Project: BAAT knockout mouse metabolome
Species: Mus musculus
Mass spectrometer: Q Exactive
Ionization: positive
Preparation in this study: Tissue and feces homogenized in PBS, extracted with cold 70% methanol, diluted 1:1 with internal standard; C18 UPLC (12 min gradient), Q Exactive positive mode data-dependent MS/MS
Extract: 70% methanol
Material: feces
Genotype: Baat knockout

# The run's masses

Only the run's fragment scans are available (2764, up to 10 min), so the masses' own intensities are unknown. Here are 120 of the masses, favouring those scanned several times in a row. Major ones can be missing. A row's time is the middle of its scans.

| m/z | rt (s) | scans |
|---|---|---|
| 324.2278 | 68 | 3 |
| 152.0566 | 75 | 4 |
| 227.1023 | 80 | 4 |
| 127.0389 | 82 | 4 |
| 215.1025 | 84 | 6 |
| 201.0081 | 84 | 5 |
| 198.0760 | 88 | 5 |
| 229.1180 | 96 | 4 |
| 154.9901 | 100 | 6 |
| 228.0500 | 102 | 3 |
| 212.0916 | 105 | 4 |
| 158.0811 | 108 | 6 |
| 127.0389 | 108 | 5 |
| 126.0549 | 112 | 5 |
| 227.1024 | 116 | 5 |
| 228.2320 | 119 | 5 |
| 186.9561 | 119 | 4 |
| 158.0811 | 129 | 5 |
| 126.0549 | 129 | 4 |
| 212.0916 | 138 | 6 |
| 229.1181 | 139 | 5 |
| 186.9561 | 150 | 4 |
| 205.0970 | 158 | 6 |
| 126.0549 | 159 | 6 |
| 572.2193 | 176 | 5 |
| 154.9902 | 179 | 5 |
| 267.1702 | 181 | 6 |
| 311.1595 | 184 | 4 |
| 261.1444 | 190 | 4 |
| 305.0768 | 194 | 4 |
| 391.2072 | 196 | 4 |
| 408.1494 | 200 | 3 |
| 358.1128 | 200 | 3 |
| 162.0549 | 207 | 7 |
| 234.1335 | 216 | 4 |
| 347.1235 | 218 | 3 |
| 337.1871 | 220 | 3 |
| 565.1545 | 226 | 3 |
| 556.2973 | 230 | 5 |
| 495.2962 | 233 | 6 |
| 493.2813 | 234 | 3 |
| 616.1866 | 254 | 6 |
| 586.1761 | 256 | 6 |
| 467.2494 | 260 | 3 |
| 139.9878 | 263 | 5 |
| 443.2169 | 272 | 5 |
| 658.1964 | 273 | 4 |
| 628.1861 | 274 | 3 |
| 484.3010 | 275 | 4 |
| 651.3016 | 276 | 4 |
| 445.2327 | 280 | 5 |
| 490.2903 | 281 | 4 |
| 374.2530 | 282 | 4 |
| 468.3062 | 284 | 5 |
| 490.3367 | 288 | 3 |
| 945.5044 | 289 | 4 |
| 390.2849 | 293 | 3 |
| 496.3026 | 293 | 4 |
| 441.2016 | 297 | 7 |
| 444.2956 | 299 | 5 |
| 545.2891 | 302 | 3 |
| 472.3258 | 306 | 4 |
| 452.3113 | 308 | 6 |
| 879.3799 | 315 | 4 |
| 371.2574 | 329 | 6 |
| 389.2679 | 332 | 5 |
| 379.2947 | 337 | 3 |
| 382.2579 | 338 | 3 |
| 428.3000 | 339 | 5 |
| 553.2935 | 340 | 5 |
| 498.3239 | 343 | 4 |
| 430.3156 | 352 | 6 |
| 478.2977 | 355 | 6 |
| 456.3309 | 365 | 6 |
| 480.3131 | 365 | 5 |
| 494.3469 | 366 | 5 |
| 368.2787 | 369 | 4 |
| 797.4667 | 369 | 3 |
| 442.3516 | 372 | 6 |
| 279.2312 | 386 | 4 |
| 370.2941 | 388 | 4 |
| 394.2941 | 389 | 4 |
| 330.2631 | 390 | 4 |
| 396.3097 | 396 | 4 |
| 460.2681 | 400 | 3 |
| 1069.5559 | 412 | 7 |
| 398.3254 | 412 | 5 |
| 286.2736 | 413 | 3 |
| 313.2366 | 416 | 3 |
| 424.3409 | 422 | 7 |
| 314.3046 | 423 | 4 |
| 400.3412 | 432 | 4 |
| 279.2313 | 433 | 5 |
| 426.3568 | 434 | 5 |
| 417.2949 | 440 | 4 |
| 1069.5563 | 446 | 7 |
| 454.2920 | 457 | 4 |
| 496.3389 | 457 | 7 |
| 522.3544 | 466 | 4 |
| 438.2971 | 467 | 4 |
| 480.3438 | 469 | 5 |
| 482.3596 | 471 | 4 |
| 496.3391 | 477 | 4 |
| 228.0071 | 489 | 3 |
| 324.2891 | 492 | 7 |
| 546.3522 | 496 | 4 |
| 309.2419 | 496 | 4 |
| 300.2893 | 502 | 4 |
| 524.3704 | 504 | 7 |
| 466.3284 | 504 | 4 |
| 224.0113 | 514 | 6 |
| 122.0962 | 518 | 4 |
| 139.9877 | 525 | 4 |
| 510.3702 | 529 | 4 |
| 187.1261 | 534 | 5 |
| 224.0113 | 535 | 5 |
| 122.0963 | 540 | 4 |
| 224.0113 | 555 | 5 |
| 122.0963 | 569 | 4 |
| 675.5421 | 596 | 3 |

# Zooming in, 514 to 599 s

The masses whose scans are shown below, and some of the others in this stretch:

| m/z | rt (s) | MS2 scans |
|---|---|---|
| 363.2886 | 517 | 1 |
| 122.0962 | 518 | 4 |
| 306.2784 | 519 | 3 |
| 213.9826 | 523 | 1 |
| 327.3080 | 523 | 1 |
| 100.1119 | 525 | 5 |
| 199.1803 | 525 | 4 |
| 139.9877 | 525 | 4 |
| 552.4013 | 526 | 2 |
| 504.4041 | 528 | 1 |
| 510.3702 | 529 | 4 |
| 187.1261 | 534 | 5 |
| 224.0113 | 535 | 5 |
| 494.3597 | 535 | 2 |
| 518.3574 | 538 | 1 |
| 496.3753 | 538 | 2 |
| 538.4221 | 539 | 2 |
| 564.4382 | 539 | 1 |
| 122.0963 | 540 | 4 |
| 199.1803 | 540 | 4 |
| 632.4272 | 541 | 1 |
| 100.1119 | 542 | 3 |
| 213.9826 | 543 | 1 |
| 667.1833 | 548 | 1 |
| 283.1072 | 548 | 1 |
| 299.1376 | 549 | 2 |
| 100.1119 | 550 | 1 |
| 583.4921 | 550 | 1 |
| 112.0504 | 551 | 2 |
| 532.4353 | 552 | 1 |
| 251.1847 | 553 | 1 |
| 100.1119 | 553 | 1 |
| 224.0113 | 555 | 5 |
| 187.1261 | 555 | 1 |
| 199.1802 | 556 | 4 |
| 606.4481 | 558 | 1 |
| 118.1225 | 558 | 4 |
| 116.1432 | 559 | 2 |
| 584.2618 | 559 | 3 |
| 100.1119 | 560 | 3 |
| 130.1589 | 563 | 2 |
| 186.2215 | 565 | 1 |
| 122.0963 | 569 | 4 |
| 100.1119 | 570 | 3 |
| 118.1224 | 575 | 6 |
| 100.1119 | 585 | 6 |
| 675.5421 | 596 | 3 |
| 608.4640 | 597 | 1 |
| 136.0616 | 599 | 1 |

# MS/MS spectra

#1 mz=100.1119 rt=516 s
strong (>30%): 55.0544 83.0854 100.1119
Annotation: Ion formula C6H14N+; adduct and structure open. Class: Organonitrogen compounds.
Peaks:
- m/z 55.0544 C4H7+ (C2H7N lost)
- m/z 83.0854 C6H11+ (NH3 lost)
- m/z 100.1119 C6H14N+ precursor

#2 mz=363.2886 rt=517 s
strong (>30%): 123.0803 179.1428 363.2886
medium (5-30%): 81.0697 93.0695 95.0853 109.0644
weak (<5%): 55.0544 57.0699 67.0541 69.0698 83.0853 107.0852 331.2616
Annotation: Ion formula C23H39O3+; adduct and structure open. Class: Fatty Acyls.
Peaks:
- m/z 55.0544 C4H7+
- m/z 57.0699 C4H9+
- m/z 67.0541 C5H7+
- m/z 69.0698 C5H9+
- m/z 81.0697 C6H9+
- m/z 83.0853 C6H11+
- m/z 93.0695 C7H9+
- m/z 95.0853 C7H11+
- m/z 107.0852 C8H11+
- m/z 109.0644 C7H9O+
- m/z 123.0803 C8H11O+
- m/z 179.1428 C12H19O+
- m/z 331.2616 C22H35O2+ (CH4O lost)
- m/z 363.2886 C23H39O3+ precursor

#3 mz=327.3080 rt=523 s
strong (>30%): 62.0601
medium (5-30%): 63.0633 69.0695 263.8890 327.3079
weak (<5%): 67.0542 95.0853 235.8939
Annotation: Probably NAE 18:1, C20H39NO2, as [M+H]+. What was isolated is the M+1 isotope of that ion.

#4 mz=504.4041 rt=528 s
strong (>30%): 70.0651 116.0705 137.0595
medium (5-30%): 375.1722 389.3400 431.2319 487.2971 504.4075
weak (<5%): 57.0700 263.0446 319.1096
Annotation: Ranked ion formulas (unconfirmed): C31H54NO4+ 0.76. The first would be C31H53NO4 as [M+H]+. Under C31H54NO4+: fragment formulas: 389.3400 C26H45O2+, 137.0595 C8H9O2+, 116.0705 C5H10NO2+, 70.0651 C4H8N+, 57.0700 C4H9+. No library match.

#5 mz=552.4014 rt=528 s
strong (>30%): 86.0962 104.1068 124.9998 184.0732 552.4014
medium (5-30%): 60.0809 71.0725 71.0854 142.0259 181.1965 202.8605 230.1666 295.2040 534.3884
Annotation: lysophosphatidylcholine; LPC 20:0; C28H58NO7P; [M+H]+.
Peaks:
- m/z 60.0809 C3H10N+
- m/z 71.0854 C5H11+
- m/z 86.0962 C5H12N+
- m/z 104.1068 C5H14NO+
- m/z 124.9998 C2H6O4P+
- m/z 142.0259 C2H9NO4P+
- m/z 184.0732 C5H15NO4P+
- m/z 295.2040 C21H27O+
- m/z 552.4014 C28H59NO7P+ precursor

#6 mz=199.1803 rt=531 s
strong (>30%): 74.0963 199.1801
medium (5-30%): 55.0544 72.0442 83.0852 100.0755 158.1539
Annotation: Likely formula C11H22N2O ([M+H]+, ion C11H23N2O+). Class: Organic carbonic acids and derivatives.
Peaks:
- m/z 55.0544 C4H7+
- m/z 72.0442 C3H6NO+
- m/z 74.0963 C4H12N+
- m/z 83.0852 C6H11+
- m/z 100.0755 C5H10NO+ (C6H13N lost)
- m/z 158.1539 C9H20NO+ (C2H3N lost)
- m/z 199.1801 C11H23N2O+ precursor
Ranked candidates for C11H22N2O [M+H]+:
- 3-cyclohexyl-1,1-diethylurea, CCN(CC)C(=O)NC1CCCCC1 0.20
- not listed 0.80

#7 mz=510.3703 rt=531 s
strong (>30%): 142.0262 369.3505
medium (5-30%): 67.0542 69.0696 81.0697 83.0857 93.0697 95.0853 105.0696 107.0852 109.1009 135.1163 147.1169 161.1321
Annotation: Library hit: CC(C)CCCC(C)C1CCC2C3CC=C4CC(OP(=O)(O)OCCN)CCC4(C)C3CCC12C; C29H52NO4P; [M+H]+. No standard was run, so an isomer is possible.
Peaks:
- m/z 67.0542 C5H7+
- m/z 69.0696 C5H9+
- m/z 81.0697 C6H9+
- m/z 83.0857 C6H11+
- m/z 93.0697 C7H9+
- m/z 95.0853 C7H11+
- m/z 105.0696 C8H9+
- m/z 107.0852 C8H11+
- m/z 109.1009 C8H13+
- m/z 135.1163 C10H15+
- m/z 142.0262 C2H9NO4P+
- m/z 147.1169 C11H15+
- m/z 161.1321 C12H17+
- m/z 369.3505 C27H45+ (piece *C1CCC2(C)C(=CCC3C2CCC2(C)C(C(C)CCCC(C)C)CCC32)C1)

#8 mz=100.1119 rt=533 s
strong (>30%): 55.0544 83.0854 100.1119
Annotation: Ion formula C6H14N+; adduct and structure open. Class: Organonitrogen compounds.
Peaks:
- m/z 55.0544 C4H7+ (C2H7N lost)
- m/z 83.0854 C6H11+ (NH3 lost)
- m/z 100.1119 C6H14N+ precursor

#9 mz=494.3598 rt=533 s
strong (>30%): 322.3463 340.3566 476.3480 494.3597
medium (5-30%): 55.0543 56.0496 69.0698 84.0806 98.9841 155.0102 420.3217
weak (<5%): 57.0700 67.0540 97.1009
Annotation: C25H52NO6P, [M+H]+: LPE O-20:1 or an isomer (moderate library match).
Peaks:
- m/z 84.0806 C5H10N+
- m/z 155.0102 C3H8O5P+
- m/z 322.3463 C22H44N+
- m/z 476.3480 C25H51NO5P+ (H2O lost)
- m/z 494.3597 C25H53NO6P+ precursor

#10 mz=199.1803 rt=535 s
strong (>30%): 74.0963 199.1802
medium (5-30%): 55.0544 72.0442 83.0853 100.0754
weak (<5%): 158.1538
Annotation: Likely formula C11H22N2O ([M+H]+, ion C11H23N2O+). Class: Organic carbonic acids and derivatives.
Peaks:
- m/z 55.0544 C4H7+
- m/z 72.0442 C3H6NO+
- m/z 74.0963 C4H12N+
- m/z 83.0853 C6H11+
- m/z 100.0754 C5H10NO+ (C6H13N lost)
- m/z 158.1538 C9H20NO+ (C2H3N lost)
- m/z 199.1802 C11H23N2O+ precursor
Ranked candidates for C11H22N2O [M+H]+:
- 3-cyclohexyl-1,1-diethylurea, CCN(CC)C(=O)NC1CCCCC1 0.20
- not listed 0.80

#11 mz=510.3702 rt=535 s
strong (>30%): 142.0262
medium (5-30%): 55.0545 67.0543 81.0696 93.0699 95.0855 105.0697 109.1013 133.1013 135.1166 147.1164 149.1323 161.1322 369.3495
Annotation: [M+H]+ of C29H52NO4P; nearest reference CC(C)CCCC(C)C1CCC2C3CC=C4CC(OP(=O)(O)OCCN)CCC4(C)C3CCC12C, or a close isomer.
Peaks:
- m/z 67.0543 C5H7+
- m/z 81.0696 C6H9+
- m/z 93.0699 C7H9+
- m/z 95.0855 C7H11+
- m/z 105.0697 C8H9+
- m/z 109.1013 C8H13+
- m/z 133.1013 C10H13+
- m/z 135.1166 C10H15+
- m/z 142.0262 C2H9NO4P+
- m/z 147.1164 C11H15+
- m/z 149.1323 C11H17+
- m/z 161.1322 C12H17+
- m/z 369.3495 C27H45+

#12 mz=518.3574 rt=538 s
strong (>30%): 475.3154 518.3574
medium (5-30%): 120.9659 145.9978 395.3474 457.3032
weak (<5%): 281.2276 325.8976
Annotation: Probably LPE O-20:0, C25H54NO6P, as [M+Na]+.
Peaks:
- m/z 145.9978 C2H6NNaO3P+
- m/z 395.3474 C23H48NaO3+
- m/z 457.3032 C23H47NaO5P+ (C2H7NO lost)
- m/z 475.3154 C23H49NaO6P+ (C2H5N lost)
- m/z 518.3574 C25H54NNaO6P+ precursor

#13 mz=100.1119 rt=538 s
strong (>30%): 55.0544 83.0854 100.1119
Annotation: Ion formula C6H14N+; adduct and structure open.
Peaks:
- m/z 55.0544 C4H7+ (C2H7N lost)
- m/z 83.0854 C6H11+ (NH3 lost)
- m/z 100.1119 C6H14N+ precursor

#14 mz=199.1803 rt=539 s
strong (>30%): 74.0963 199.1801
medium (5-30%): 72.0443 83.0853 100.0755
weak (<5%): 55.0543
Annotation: Likely formula C11H22N2O ([M+H]+, ion C11H23N2O+). Class: Organic carbonic acids and derivatives.
Peaks:
- m/z 55.0543 C4H7+
- m/z 72.0443 C3H6NO+
- m/z 74.0963 C4H12N+
- m/z 83.0853 C6H11+
- m/z 100.0755 C5H10NO+ (C6H13N lost)
- m/z 199.1801 C11H23N2O+ precursor
Ranked candidates for C11H22N2O [M+H]+:
- 3-cyclohexyl-1,1-diethylurea, CCN(CC)C(=O)NC1CCCCC1 0.20
- not listed 0.80

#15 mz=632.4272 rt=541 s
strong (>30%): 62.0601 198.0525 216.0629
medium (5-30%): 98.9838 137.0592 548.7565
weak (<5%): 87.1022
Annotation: Ranked ion formulas (unconfirmed): C33H63NO8P+ 0.76. The first would be C33H62NO8P as [M+H]+. Under C33H63NO8P+: fragments: 216.0629 C5H15NO6P+, 198.0525 C5H13NO5P+, 137.0592 C8H9O2+, 98.9838 H4O4P+, 62.0601 C2H8NO+. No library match.

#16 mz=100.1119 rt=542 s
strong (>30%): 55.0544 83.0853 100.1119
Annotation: Ion formula C6H14N+; adduct and structure open. Class: Organonitrogen compounds.
Peaks:
- m/z 55.0544 C4H7+ (C2H7N lost)
- m/z 83.0853 C6H11+ (NH3 lost)
- m/z 100.1119 C6H14N+ precursor

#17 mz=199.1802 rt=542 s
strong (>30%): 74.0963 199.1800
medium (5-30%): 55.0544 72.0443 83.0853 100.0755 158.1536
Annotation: Likely formula C11H22N2O ([M+H]+, ion C11H23N2O+). Class: Organic carbonic acids and derivatives.
Peaks:
- m/z 55.0544 C4H7+
- m/z 72.0443 C3H6NO+
- m/z 74.0963 C4H12N+
- m/z 83.0853 C6H11+
- m/z 100.0755 C5H10NO+ (C6H13N lost)
- m/z 158.1536 C9H20NO+ (C2H3N lost)
- m/z 199.1800 C11H23N2O+ precursor
Ranked candidates for C11H22N2O [M+H]+:
- 3-cyclohexyl-1,1-diethylurea, CCN(CC)C(=O)NC1CCCCC1 0.20
- not listed 0.80

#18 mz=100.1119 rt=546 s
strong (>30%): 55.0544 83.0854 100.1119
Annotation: Ion formula C6H14N+; adduct and structure open. Class: Organonitrogen compounds.
Peaks:
- m/z 55.0544 C4H7+ (C2H7N lost)
- m/z 83.0854 C6H11+ (NH3 lost)
- m/z 100.1119 C6H14N+ precursor

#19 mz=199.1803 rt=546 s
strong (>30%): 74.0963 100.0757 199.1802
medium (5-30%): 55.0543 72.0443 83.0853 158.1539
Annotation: Likely formula C11H22N2O ([M+H]+, ion C11H23N2O+). Class: Organic carbonic acids and derivatives.
Peaks:
- m/z 55.0543 C4H7+
- m/z 72.0443 C3H6NO+
- m/z 74.0963 C4H12N+
- m/z 83.0853 C6H11+
- m/z 100.0757 C5H10NO+ (C6H13N lost)
- m/z 158.1539 C9H20NO+ (C2H3N lost)
- m/z 199.1802 C11H23N2O+ precursor
Ranked candidates for C11H22N2O [M+H]+:
- 3-cyclohexyl-1,1-diethylurea, CCN(CC)C(=O)NC1CCCCC1 0.20
- not listed 0.80

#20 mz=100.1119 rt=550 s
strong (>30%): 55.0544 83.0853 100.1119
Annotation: Ion formula C6H14N+; adduct and structure open. Class: Organonitrogen compounds.
Peaks:
- m/z 55.0544 C4H7+ (C2H7N lost)
- m/z 83.0853 C6H11+ (NH3 lost)
- m/z 100.1119 C6H14N+ precursor

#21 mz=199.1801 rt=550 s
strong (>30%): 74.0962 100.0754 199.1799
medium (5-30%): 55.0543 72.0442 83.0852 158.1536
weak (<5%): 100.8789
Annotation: Likely formula C11H22N2O ([M+H]+, ion C11H23N2O+). Class: Organic carbonic acids and derivatives.
Peaks:
- m/z 55.0543 C4H7+
- m/z 72.0442 C3H6NO+
- m/z 74.0962 C4H12N+
- m/z 83.0852 C6H11+
- m/z 100.0754 C5H10NO+ (C6H13N lost)
- m/z 158.1536 C9H20NO+ (C2H3N lost)
- m/z 199.1799 C11H23N2O+ precursor
Ranked candidates for C11H22N2O [M+H]+:
- 3-cyclohexyl-1,1-diethylurea, CCN(CC)C(=O)NC1CCCCC1 0.20
- not listed 0.80

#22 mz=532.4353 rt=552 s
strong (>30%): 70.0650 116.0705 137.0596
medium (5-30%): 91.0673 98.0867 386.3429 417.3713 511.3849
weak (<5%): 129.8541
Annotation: Tentative composition C33H58NO4+.
Peaks:
- m/z 70.0650 C4H8N+
- m/z 116.0705 C5H10NO2+
- m/z 137.0596 C8H9O2+
- m/z 417.3713 C28H49O2+

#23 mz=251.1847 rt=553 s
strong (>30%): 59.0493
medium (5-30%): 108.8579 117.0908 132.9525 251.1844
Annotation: Tentatively Tetrapropylene glycol, CC(O)COC(C)COC(C)COC(C)CO (C12H26O5, [M+H]+). Class: Organooxygen compounds.
Peaks:
- m/z 59.0493 C3H7O+
- m/z 117.0908 C6H13O2+
- m/z 251.1844 C12H27O5+ precursor
Ranked candidates for C12H26O5 [M+H]+:
- Tetrapropylene glycol, CC(O)COC(C)COC(C)COC(C)CO 0.69
- not listed 0.31

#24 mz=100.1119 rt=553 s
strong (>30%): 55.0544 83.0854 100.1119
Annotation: Ion formula C6H14N+; adduct and structure open. Class: Organonitrogen compounds.
Peaks:
- m/z 55.0544 C4H7+ (C2H7N lost)
- m/z 83.0854 C6H11+ (NH3 lost)
- m/z 100.1119 C6H14N+ precursor

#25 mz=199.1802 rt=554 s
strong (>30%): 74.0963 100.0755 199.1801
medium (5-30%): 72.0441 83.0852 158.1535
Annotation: Likely formula C11H22N2O ([M+H]+, ion C11H23N2O+). Class: Organic carbonic acids and derivatives.
Peaks:
- m/z 72.0441 C3H6NO+
- m/z 74.0963 C4H12N+
- m/z 83.0852 C6H11+
- m/z 100.0755 C5H10NO+ (C6H13N lost)
- m/z 158.1535 C9H20NO+ (C2H3N lost)
- m/z 199.1801 C11H23N2O+ precursor
Ranked candidates for C11H22N2O [M+H]+:
- 3-cyclohexyl-1,1-diethylurea, CCN(CC)C(=O)NC1CCCCC1 0.20
- not listed 0.80

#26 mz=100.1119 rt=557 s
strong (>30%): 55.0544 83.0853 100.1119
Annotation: Ion formula C6H14N+; adduct and structure open.
Peaks:
- m/z 55.0544 C4H7+ (C2H7N lost)
- m/z 83.0853 C6H11+ (NH3 lost)
- m/z 100.1119 C6H14N+ precursor

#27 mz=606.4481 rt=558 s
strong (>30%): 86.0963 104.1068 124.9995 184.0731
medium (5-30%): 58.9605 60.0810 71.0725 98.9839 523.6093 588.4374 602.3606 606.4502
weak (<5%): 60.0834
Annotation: lysophosphatidylcholine; LPC 24:1; C32H64NO7P; [M+H]+.
Peaks:
- m/z 60.0810 C3H10N+
- m/z 86.0963 C5H12N+
- m/z 98.9839 H4O4P+
- m/z 104.1068 C5H14NO+
- m/z 124.9995 C2H6O4P+
- m/z 184.0731 C5H15NO4P+
- m/z 588.4374 C32H63NO6P+ (H2O lost)
- m/z 606.4502 C32H65NO7P+ precursor

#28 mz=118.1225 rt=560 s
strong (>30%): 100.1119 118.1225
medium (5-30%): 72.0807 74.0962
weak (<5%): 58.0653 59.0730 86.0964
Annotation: Best structure, with high confidence: N,N-Diethylethanolamine, CCN(CC)CCO (C6H15NO, [M+H]+). Class: Organonitrogen compounds.
Peaks:
- m/z 58.0653 C3H8N+ (C3H8O lost)
- m/z 72.0807 C4H10N+ (C2H6O lost)
- m/z 74.0962 C4H12N+ (C2H4O lost)
- m/z 86.0964 C5H12N+ (CH4O lost)
- m/z 100.1119 C6H14N+ (H2O lost)
- m/z 118.1225 C6H16NO+ precursor
Ranked candidates for C6H15NO [M+H]+:
- N,N-Diethylethanolamine, CCN(CC)CCO 0.97
- not listed 0.03

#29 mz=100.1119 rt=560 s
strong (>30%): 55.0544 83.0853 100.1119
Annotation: Ion formula C6H14N+; adduct and structure open. Class: Organonitrogen compounds.
Peaks:
- m/z 55.0544 C4H7+ (C2H7N lost)
- m/z 83.0853 C6H11+ (NH3 lost)
- m/z 100.1119 C6H14N+ precursor

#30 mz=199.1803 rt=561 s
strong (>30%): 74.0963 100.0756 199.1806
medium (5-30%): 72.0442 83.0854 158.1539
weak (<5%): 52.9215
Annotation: Likely formula C11H22N2O ([M+H]+, ion C11H23N2O+).
Peaks:
- m/z 72.0442 C3H6NO+
- m/z 74.0963 C4H12N+
- m/z 83.0854 C6H11+
- m/z 100.0756 C5H10NO+ (C6H13N lost)
- m/z 158.1539 C9H20NO+ (C2H3N lost)
- m/z 199.1806 C11H23N2O+ precursor
Ranked candidates for C11H22N2O [M+H]+:
- 3-cyclohexyl-1,1-diethylurea, CCN(CC)C(=O)NC1CCCCC1 0.20
- not listed 0.80

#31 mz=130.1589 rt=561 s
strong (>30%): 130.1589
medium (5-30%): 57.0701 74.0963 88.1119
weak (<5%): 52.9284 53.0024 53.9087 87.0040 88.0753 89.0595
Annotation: Ion formula C8H20N+; adduct and structure open. Class: Organonitrogen compounds.
Peaks:
- m/z 57.0701 C4H9+ (C4H11N lost)
- m/z 74.0963 C4H12N+ (C4H8 lost)
- m/z 88.1119 C5H14N+ (C3H6 lost)
- m/z 130.1589 C8H20N+ precursor

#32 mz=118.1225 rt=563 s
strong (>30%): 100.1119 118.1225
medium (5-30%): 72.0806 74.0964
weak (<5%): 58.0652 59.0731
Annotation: Best structure, with high confidence: N,N-Diethylethanolamine, CCN(CC)CCO (C6H15NO, [M+H]+). Class: Organonitrogen compounds.
Peaks:
- m/z 58.0652 C3H8N+ (C3H8O lost)
- m/z 72.0806 C4H10N+ (C2H6O lost)
- m/z 74.0964 C4H12N+ (C2H4O lost)
- m/z 100.1119 C6H14N+ (H2O lost)
- m/z 118.1225 C6H16NO+ precursor
Ranked candidates for C6H15NO [M+H]+:
- N,N-Diethylethanolamine, CCN(CC)CCO 0.96
- not listed 0.04

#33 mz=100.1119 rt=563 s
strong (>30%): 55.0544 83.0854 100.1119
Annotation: Ion formula C6H14N+; adduct and structure open.
Peaks:
- m/z 55.0544 C4H7+ (C2H7N lost)
- m/z 83.0854 C6H11+ (NH3 lost)
- m/z 100.1119 C6H14N+ precursor

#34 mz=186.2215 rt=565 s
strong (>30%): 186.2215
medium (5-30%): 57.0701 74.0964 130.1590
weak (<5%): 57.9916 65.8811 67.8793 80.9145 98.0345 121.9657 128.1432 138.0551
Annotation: Ion formula C12H28N+; adduct and structure open. Class: Organonitrogen compounds.
Peaks:
- m/z 57.0701 C4H9+
- m/z 74.0964 C4H12N+
- m/z 128.1432 C8H18N+ (C4H10 lost)
- m/z 130.1590 C8H20N+ (C4H8 lost)
- m/z 186.2215 C12H28N+ precursor

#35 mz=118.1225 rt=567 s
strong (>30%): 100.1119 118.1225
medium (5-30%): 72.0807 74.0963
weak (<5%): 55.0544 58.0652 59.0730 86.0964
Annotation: Best structure, with high confidence: N,N-Diethylethanolamine, CCN(CC)CCO (C6H15NO, [M+H]+). Class: Organonitrogen compounds.
Peaks:
- m/z 55.0544 C4H7+
- m/z 58.0652 C3H8N+ (C3H8O lost)
- m/z 72.0807 C4H10N+ (C2H6O lost)
- m/z 74.0963 C4H12N+ (C2H4O lost)
- m/z 86.0964 C5H12N+ (CH4O lost)
- m/z 100.1119 C6H14N+ (H2O lost)
- m/z 118.1225 C6H16NO+ precursor
Ranked candidates for C6H15NO [M+H]+:
- N,N-Diethylethanolamine, CCN(CC)CCO 0.96
- not listed 0.04

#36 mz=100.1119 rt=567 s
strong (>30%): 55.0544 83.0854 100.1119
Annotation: Ion formula C6H14N+; adduct and structure open. Class: Organonitrogen compounds.
Peaks:
- m/z 55.0544 C4H7+ (C2H7N lost)
- m/z 83.0854 C6H11+ (NH3 lost)
- m/z 100.1119 C6H14N+ precursor

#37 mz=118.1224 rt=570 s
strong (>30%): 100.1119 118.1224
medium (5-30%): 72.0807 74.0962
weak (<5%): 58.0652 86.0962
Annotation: Best structure, with high confidence: N,N-Diethylethanolamine, CCN(CC)CCO (C6H15NO, [M+H]+). Class: Organonitrogen compounds.
Peaks:
- m/z 58.0652 C3H8N+ (C3H8O lost)
- m/z 72.0807 C4H10N+ (C2H6O lost)
- m/z 74.0962 C4H12N+ (C2H4O lost)
- m/z 86.0962 C5H12N+ (CH4O lost)
- m/z 100.1119 C6H14N+ (H2O lost)
- m/z 118.1224 C6H16NO+ precursor
Ranked candidates for C6H15NO [M+H]+:
- N,N-Diethylethanolamine, CCN(CC)CCO 0.97
- not listed 0.03

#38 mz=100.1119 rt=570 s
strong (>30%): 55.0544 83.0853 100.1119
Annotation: Ion formula C6H14N+; adduct and structure open.
Peaks:
- m/z 55.0544 C4H7+ (C2H7N lost)
- m/z 83.0853 C6H11+ (NH3 lost)
- m/z 100.1119 C6H14N+ precursor

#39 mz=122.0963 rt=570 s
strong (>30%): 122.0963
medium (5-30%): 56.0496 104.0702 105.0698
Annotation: Likely formula C8H11N ([M+H]+, ion C8H12N+).
Peaks:
- m/z 56.0496 C3H6N+ (C5H6 lost)
- m/z 105.0698 C8H9+ (NH3 lost)
- m/z 122.0963 C8H12N+ precursor
Ranked candidates for C8H11N [M+H]+:
- tricyclo[3.2.1.02,4]oct-6-en-3-amine, NC1C2C3C=CC(C3)C12 0.24
- Phenethylamine, NCCc1ccccc1 0.08
- 2,5-Xylidine, Cc1ccc(C)c(N)c1 0.06
- not listed 0.62

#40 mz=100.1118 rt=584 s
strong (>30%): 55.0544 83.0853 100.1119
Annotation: Ion formula C6H14N+; adduct and structure open. Class: Organonitrogen compounds.
Peaks:
- m/z 55.0544 C4H7+ (C2H7N lost)
- m/z 83.0853 C6H11+ (NH3 lost)
- m/z 100.1119 C6H14N+ precursor

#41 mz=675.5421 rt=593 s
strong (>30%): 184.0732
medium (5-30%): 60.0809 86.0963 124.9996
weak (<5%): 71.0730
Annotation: [M+H]+ of SM 32:1;O2, C37H75N2O6P (rule-based lipid annotation). Only the total of carbons and double bonds is known.
Peaks:
- m/z 60.0809 C3H10N+
- m/z 86.0963 C5H12N+
- m/z 124.9996 C2H6O4P+
- m/z 184.0732 C5H15NO4P+

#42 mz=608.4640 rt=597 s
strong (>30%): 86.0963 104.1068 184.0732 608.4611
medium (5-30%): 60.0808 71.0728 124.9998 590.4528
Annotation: [M+H]+ of LPC 24:0, C32H66NO7P (rule-based lipid annotation).
Peaks:
- m/z 60.0808 C3H10N+
- m/z 86.0963 C5H12N+
- m/z 104.1068 C5H14NO+
- m/z 124.9998 C2H6O4P+
- m/z 184.0732 C5H15NO4P+
- m/z 590.4528 C32H65NO6P+ (H2O lost)
- m/z 608.4611 C32H67NO7P+ precursor

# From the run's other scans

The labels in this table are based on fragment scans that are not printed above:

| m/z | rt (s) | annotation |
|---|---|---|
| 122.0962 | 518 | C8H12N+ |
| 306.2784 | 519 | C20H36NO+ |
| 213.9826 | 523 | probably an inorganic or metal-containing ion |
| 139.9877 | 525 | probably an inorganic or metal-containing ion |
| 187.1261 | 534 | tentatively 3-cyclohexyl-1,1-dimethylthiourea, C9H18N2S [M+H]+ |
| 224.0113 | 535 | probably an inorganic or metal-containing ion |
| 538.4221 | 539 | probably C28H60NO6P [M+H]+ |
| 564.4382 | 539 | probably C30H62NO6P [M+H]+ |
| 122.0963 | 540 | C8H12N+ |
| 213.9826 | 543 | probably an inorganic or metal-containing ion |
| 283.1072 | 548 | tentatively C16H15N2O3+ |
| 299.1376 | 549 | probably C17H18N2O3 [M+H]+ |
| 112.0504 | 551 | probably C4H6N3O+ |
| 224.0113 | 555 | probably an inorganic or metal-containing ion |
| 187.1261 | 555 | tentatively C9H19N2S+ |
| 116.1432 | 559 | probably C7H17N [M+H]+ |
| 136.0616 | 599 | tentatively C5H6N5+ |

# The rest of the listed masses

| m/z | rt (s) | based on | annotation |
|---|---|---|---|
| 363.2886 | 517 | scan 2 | C23H39O3+ |
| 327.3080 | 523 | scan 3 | perhaps an isotope peak of C20H40NO2+ |
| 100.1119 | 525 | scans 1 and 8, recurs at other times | C6H14N+ (perhaps background, or a peak's tail) |
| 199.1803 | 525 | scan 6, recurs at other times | probably C11H22N2O [M+H]+ (perhaps background, or a peak's tail) |
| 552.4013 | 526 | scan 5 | LPC 20:0, C28H58NO7P [M+H]+ |
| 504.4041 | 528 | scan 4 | unlabelled |
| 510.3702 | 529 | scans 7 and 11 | putatively CC(C)CCCC(C)C1CCC2C3CC=C4CC(OP(=O)(O)OCCN)CCC4(C)C3CCC12C, C29H52NO4P [M+H]+ |
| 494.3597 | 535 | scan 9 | tentatively LPE O-20:1 or an isomer, C25H52NO6P [M+H]+ |
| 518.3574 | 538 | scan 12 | likely LPE O-20:0, C25H54NO6P [M+Na]+ |
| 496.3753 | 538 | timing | probably [M+H]+ of the molecule that gives 518.3574 (likely LPE O-20:0) |
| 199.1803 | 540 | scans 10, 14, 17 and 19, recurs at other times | probably C11H22N2O [M+H]+ (perhaps background, or a peak's tail) |
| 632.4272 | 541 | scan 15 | unlabelled |
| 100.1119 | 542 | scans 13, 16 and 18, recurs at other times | C6H14N+ (perhaps background, or a peak's tail) |
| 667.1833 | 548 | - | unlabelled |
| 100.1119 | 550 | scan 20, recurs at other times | C6H14N+ (perhaps background, or a peak's tail) |
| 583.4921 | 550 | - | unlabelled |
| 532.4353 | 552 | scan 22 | tentatively C33H58NO4+ |
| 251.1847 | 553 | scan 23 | tentatively Tetrapropylene glycol, C12H26O5 [M+H]+, usually a lab contaminant |
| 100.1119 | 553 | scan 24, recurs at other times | C6H14N+ (perhaps background, or a peak's tail) |
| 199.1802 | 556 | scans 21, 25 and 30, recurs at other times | probably C11H22N2O [M+H]+ (perhaps background, or a peak's tail) |
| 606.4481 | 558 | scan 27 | LPC 24:1, C32H64NO7P [M+H]+ |
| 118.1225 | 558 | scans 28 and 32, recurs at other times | N,N-Diethylethanolamine, C6H15NO [M+H]+, usually a lab contaminant (perhaps background, or a peak's tail) |
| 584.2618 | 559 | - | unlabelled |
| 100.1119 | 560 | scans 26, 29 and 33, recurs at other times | C6H14N+ (perhaps background, or a peak's tail) |
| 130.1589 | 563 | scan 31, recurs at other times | C8H20N+ (perhaps background, or a peak's tail) |
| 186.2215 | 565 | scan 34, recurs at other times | C12H28N+ (perhaps background, or a peak's tail) |
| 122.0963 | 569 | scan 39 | probably C8H11N [M+H]+ |
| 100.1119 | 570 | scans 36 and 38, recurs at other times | C6H14N+ (perhaps background, or a peak's tail) |
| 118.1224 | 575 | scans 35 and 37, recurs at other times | N,N-Diethylethanolamine, C6H15NO [M+H]+, usually a lab contaminant (perhaps background, or a peak's tail) |
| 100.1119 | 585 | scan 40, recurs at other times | C6H14N+ (perhaps background, or a peak's tail) |
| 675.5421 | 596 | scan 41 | SM 32:1;O2, C37H75N2O6P [M+H]+ |
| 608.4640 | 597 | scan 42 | LPC 24:0, C32H66NO7P [M+H]+ |

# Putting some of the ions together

- At 538 s, 2 masses probably come from one molecule, likely LPE O-20:0 (C25H54NO6P): 518.3574 [M+Na]+ and 496.3753 [M+H]+.